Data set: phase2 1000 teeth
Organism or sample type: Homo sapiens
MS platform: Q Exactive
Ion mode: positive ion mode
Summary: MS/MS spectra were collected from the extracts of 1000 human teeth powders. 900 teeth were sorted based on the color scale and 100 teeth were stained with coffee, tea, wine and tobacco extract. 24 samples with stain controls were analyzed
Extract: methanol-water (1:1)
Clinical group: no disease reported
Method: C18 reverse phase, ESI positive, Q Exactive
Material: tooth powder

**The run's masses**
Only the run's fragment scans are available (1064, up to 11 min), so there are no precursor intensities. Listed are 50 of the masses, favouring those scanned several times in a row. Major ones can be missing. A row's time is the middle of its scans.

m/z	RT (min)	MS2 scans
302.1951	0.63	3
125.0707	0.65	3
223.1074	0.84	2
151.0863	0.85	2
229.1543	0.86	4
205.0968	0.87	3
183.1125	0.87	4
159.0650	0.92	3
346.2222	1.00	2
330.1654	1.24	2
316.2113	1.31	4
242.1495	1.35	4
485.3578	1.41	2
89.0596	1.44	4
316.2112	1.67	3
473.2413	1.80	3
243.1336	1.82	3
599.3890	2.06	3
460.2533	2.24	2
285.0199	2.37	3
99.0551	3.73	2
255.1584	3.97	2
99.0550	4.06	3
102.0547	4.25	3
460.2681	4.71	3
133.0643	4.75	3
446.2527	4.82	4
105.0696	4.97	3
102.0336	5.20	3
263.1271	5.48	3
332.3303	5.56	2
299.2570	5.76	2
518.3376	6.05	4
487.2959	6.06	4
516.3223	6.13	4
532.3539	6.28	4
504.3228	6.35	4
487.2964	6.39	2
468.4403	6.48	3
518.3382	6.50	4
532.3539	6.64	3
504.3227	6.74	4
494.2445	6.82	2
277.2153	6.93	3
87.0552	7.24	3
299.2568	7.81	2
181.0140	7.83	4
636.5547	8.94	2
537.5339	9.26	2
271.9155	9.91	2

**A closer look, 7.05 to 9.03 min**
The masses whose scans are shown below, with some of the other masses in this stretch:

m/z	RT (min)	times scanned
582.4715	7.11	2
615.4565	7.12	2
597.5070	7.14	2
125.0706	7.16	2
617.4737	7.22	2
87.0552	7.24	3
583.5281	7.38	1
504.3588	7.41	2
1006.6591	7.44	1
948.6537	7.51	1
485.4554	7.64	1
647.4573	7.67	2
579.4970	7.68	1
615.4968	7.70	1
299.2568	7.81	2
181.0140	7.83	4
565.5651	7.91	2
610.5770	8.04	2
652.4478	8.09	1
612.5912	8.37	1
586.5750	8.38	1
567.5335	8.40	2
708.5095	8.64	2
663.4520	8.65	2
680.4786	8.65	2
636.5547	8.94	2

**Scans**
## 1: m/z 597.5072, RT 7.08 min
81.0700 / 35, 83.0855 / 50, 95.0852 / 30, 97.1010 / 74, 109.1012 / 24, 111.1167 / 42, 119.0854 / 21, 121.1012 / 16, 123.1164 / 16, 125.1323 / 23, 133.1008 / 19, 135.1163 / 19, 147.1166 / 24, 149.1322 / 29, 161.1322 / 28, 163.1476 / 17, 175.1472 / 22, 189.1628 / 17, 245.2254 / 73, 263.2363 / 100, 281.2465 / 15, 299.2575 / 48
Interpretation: The ion is C36H69O6+. Likely class: Fatty Acyls.
Peaks: m/z 81.0700 C6H9+ | m/z 83.0855 C6H11+ | m/z 95.0852 C7H11+ | m/z 97.1010 C7H13+ | m/z 109.1012 C8H13+ | m/z 111.1167 C8H15+ | m/z 119.0854 C9H11+ | m/z 121.1012 C9H13+ | m/z 123.1164 C9H15+ | m/z 125.1323 C9H17+ | m/z 133.1008 C10H13+ | m/z 135.1163 C10H15+ | m/z 147.1166 C11H15+ | m/z 149.1322 C11H17+ | m/z 161.1322 C12H17+ | m/z 163.1476 C12H19+ | m/z 175.1472 C13H19+ | m/z 189.1628 C14H21+ | m/z 245.2254 C18H29+ | m/z 263.2363 C18H31O+ | m/z 281.2465 C18H33O2+ | m/z 299.2575 C18H35O3+

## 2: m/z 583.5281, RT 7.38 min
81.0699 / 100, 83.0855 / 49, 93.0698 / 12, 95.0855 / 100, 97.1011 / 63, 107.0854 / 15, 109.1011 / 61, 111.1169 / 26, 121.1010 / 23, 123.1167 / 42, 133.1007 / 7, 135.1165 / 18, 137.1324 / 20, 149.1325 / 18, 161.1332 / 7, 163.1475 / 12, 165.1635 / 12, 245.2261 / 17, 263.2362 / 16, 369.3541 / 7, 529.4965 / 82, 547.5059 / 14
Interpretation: Likely formula C36H70O5 ([M+H]+, ion C36H71O5+).
Peaks: m/z 81.0699 C6H9+ | m/z 83.0855 C6H11+ | m/z 93.0698 C7H9+ | m/z 95.0855 C7H11+ | m/z 97.1011 C7H13+ | m/z 107.0854 C8H11+ | m/z 109.1011 C8H13+ | m/z 111.1169 C8H15+ | m/z 121.1010 C9H13+ | m/z 123.1167 C9H15+ | m/z 133.1007 C10H13+ | m/z 135.1165 C10H15+ | m/z 137.1324 C10H17+ | m/z 149.1325 C11H17+ | m/z 161.1332 C12H17+ | m/z 163.1475 C12H19+ | m/z 165.1635 C12H21+ | m/z 245.2261 C18H29+ | m/z 263.2362 C18H31O+ | m/z 529.4965 C36H65O2+ | m/z 547.5059 C36H67O3+

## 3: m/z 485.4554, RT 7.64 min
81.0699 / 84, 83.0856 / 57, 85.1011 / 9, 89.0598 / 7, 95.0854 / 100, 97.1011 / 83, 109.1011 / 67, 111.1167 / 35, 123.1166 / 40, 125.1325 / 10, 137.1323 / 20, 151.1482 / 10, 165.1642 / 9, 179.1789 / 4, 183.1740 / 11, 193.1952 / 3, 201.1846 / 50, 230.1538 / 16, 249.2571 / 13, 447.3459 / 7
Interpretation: Likely formula C30H60O4 ([M+H]+, ion C30H61O4+).
Peaks: m/z 81.0699 C6H9+ | m/z 83.0856 C6H11+ | m/z 85.1011 C6H13+ | m/z 95.0854 C7H11+ | m/z 97.1011 C7H13+ | m/z 109.1011 C8H13+ | m/z 111.1167 C8H15+ | m/z 123.1166 C9H15+ | m/z 125.1325 C9H17+ | m/z 137.1323 C10H17+ | m/z 151.1482 C11H19+ | m/z 165.1642 C12H21+ | m/z 183.1740 C12H23O+ | m/z 201.1846 C12H25O2+ | m/z 249.2571 C18H33+
Chance of each structure for C30H60O4 [M+H]+: 2-[1,2,2-tris(2-hydroxyethyl)cyclodocosyl]ethanol, OCCC1(CCO)CCCCCCCCCCCCCCCCCCCCC1(CCO)CCO (20%) | CC(O)CC(O)CCCCCCCCCCCCCCCCCCCCCCCCCC(=O)O (in silico) (4%) | something else (76%)

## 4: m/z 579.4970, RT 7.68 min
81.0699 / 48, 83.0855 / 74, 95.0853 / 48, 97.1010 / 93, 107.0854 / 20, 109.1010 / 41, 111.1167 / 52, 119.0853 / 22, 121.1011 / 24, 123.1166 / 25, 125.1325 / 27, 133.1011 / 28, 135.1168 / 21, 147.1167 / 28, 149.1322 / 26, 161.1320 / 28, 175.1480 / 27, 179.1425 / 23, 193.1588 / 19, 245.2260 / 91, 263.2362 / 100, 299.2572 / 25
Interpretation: Ion formula probably C36H67O5+.
Peaks: m/z 81.0699 C6H9+ | m/z 83.0855 C6H11+ | m/z 95.0853 C7H11+ | m/z 97.1010 C7H13+ | m/z 107.0854 C8H11+ | m/z 109.1010 C8H13+ | m/z 111.1167 C8H15+ | m/z 119.0853 C9H11+ | m/z 121.1011 C9H13+ | m/z 123.1166 C9H15+ | m/z 125.1325 C9H17+ | m/z 133.1011 C10H13+ | m/z 135.1168 C10H15+ | m/z 147.1167 C11H15+ | m/z 149.1322 C11H17+ | m/z 161.1320 C12H17+ | m/z 175.1480 C13H19+ | m/z 179.1425 C12H19O+ | m/z 193.1588 C13H21O+ | m/z 245.2260 C18H29+ | m/z 263.2362 C18H31O+ | m/z 299.2572 C18H35O3+

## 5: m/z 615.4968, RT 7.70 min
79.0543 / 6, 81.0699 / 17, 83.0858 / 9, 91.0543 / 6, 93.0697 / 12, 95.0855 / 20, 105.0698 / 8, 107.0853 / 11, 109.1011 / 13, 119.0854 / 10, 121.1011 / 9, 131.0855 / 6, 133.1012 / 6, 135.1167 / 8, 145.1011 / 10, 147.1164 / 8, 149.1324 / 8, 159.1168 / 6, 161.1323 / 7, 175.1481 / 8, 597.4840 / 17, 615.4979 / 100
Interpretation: Likely formula C39H66O5 ([M+H]+, ion C39H67O5+). Likely class: Glycerolipids.
Peaks: m/z 79.0543 C6H7+ | m/z 81.0699 C6H9+ | m/z 83.0858 C6H11+ | m/z 91.0543 C7H7+ | m/z 93.0697 C7H9+ | m/z 95.0855 C7H11+ | m/z 105.0698 C8H9+ | m/z 107.0853 C8H11+ | m/z 109.1011 C8H13+ | m/z 119.0854 C9H11+ | m/z 121.1011 C9H13+ | m/z 131.0855 C10H11+ | m/z 133.1012 C10H13+ | m/z 135.1167 C10H15+ | m/z 145.1011 C11H13+ | m/z 147.1164 C11H15+ | m/z 149.1324 C11H17+ | m/z 159.1168 C12H15+ | m/z 161.1323 C12H17+ | m/z 175.1481 C13H19+ | m/z 615.4979 precursor

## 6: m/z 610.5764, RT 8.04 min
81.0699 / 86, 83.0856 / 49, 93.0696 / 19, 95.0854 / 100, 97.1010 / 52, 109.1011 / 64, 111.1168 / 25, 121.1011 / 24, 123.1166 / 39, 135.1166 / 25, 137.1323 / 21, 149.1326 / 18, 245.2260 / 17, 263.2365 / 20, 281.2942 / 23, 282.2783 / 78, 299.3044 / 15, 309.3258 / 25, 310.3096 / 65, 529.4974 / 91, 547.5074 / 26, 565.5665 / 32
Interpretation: Ion formula probably C38H76NO4+. Another ion of the same compound would help confirm this.
Peaks: m/z 81.0699 C6H9+ | m/z 83.0856 C6H11+ | m/z 93.0696 C7H9+ | m/z 95.0854 C7H11+ | m/z 97.1010 C7H13+ | m/z 109.1011 C8H13+ | m/z 111.1168 C8H15+ | m/z 121.1011 C9H13+ | m/z 123.1166 C9H15+ | m/z 135.1166 C10H15+ | m/z 137.1323 C10H17+ | m/z 149.1326 C11H17+ | m/z 245.2260 C18H29+ | m/z 263.2365 C18H31O+ | m/z 282.2783 C18H36NO+ | m/z 310.3096 C20H40NO+ | m/z 529.4974 C36H65O2+ | m/z 547.5074 C36H67O3+

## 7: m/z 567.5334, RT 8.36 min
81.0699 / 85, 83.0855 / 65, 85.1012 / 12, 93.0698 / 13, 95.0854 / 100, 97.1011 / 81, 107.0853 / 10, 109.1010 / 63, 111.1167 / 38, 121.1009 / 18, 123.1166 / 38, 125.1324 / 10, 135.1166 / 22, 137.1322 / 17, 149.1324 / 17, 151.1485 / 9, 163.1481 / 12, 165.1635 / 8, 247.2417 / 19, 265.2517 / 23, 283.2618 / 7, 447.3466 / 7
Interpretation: The ion is C36H71O4+. Likely class: Fatty Acyls.
Peaks: m/z 81.0699 C6H9+ | m/z 83.0855 C6H11+ | m/z 85.1012 C6H13+ | m/z 93.0698 C7H9+ | m/z 95.0854 C7H11+ | m/z 97.1011 C7H13+ | m/z 107.0853 C8H11+ | m/z 109.1010 C8H13+ | m/z 111.1167 C8H15+ | m/z 121.1009 C9H13+ | m/z 123.1166 C9H15+ | m/z 125.1324 C9H17+ | m/z 135.1166 C10H15+ | m/z 137.1322 C10H17+ | m/z 149.1324 C11H17+ | m/z 151.1485 C11H19+ | m/z 163.1481 C12H19+ | m/z 165.1635 C12H21+ | m/z 247.2417 C18H31+ | m/z 265.2517 C18H33O+ | m/z 283.2618 C18H35O2+

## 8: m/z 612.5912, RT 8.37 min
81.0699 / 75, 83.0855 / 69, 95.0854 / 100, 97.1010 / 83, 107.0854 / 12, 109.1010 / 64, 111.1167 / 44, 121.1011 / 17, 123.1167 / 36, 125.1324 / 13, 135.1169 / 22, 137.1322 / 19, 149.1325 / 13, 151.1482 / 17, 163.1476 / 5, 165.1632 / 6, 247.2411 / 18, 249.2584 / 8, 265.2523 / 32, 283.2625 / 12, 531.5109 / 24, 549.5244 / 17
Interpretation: Likely formula C38H74O4 ([M+NH4]+, ion C38H78NO4+).
Peaks: m/z 81.0699 C6H9+ | m/z 83.0855 C6H11+ | m/z 95.0854 C7H11+ | m/z 97.1010 C7H13+ | m/z 107.0854 C8H11+ | m/z 109.1010 C8H13+ | m/z 111.1167 C8H15+ | m/z 121.1011 C9H13+ | m/z 123.1167 C9H15+ | m/z 125.1324 C9H17+ | m/z 135.1169 C10H15+ | m/z 137.1322 C10H17+ | m/z 149.1325 C11H17+ | m/z 151.1482 C11H19+ | m/z 163.1476 C12H19+ | m/z 165.1632 C12H21+ | m/z 247.2411 C18H31+ | m/z 265.2523 C18H33O+ | m/z 283.2625 C18H35O2+ | m/z 531.5109 C36H67O2+ | m/z 549.5244 C36H69O3+

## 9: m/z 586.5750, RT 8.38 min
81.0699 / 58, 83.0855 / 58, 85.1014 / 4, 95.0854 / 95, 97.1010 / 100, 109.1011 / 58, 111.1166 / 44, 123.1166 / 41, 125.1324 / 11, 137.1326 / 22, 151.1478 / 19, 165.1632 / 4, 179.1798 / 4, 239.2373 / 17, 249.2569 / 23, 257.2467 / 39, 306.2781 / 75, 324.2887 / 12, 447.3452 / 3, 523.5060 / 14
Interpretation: The ion is C36H76NO4+.
Peaks: m/z 81.0699 C6H9+ | m/z 83.0855 C6H11+ | m/z 95.0854 C7H11+ | m/z 97.1010 C7H13+ | m/z 109.1011 C8H13+ | m/z 111.1166 C8H15+ | m/z 123.1166 C9H15+ | m/z 125.1324 C9H17+ | m/z 137.1326 C10H17+ | m/z 151.1478 C11H19+ | m/z 165.1632 C12H21+ | m/z 239.2373 C16H31O+ | m/z 249.2569 C18H33+ | m/z 257.2467 C16H33O2+ | m/z 306.2781 C20H36NO+ | m/z 523.5060 C34H67O3+

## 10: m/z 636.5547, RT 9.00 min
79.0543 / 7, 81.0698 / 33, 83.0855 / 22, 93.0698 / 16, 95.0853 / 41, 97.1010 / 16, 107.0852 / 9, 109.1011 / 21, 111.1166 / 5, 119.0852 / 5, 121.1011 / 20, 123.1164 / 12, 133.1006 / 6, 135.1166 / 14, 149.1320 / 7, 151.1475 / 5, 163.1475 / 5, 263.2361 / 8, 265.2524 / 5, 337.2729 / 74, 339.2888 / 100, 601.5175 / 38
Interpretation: diacylglycerol; DG 18:1_18:2; C39H70O5; [M+NH4]+.
Peaks: m/z 79.0543 C6H7+ | m/z 81.0698 C6H9+ | m/z 83.0855 C6H11+ | m/z 93.0698 C7H9+ | m/z 95.0853 C7H11+ | m/z 97.1010 C7H13+ | m/z 107.0852 C8H11+ | m/z 109.1011 C8H13+ | m/z 111.1166 C8H15+ | m/z 119.0852 C9H11+ | m/z 121.1011 C9H13+ | m/z 123.1164 C9H15+ | m/z 133.1006 C10H13+ | m/z 135.1166 C10H15+ | m/z 149.1320 C11H17+ | m/z 151.1475 C11H19+ | m/z 163.1475 C12H19+ | m/z 263.2361 C18H31O+ | m/z 265.2524 C18H33O+ | m/z 337.2729 C21H37O3+ | m/z 339.2888 C21H39O3+ | m/z 601.5175 C39H69O4+

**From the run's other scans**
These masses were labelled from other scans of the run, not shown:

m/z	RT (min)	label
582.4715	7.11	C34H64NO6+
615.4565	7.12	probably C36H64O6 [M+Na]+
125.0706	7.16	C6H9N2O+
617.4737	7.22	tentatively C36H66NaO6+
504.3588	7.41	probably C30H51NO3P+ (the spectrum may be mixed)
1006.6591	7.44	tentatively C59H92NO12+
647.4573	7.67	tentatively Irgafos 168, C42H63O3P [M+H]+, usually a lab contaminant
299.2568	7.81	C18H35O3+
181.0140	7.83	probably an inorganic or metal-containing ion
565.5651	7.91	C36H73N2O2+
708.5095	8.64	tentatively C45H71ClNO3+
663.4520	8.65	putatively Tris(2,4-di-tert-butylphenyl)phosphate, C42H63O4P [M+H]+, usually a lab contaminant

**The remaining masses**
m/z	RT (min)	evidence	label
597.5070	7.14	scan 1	C36H69O6+
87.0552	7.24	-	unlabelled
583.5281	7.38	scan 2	probably C36H70O5 [M+H]+
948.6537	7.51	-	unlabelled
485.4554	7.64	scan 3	probably C30H60O4 [M+H]+
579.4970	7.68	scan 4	tentatively C36H67O5+
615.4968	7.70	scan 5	probably C39H66O5 [M+H]+
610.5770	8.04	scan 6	tentatively C38H76NO4+
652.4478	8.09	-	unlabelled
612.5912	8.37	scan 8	probably C38H74O4 [M+NH4]+
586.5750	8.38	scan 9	C36H76NO4+
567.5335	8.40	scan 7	C36H71O4+
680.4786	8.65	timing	probably [M+NH4]+ of the molecule that gives 663.4520 (putatively Tris(2,4-di-tert-butylphenyl)phosphate), usually a lab contaminant
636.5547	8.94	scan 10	DG 18:1_18:2, C39H70O5 [M+NH4]+

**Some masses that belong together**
- At 8.65 min, 2 masses probably come from one molecule, putatively Tris(2,4-di-tert-butylphenyl)phosphate (C42H63O4P), usually a lab contaminant: 663.4520 [M+H]+ and 680.4786 [M+NH4]+.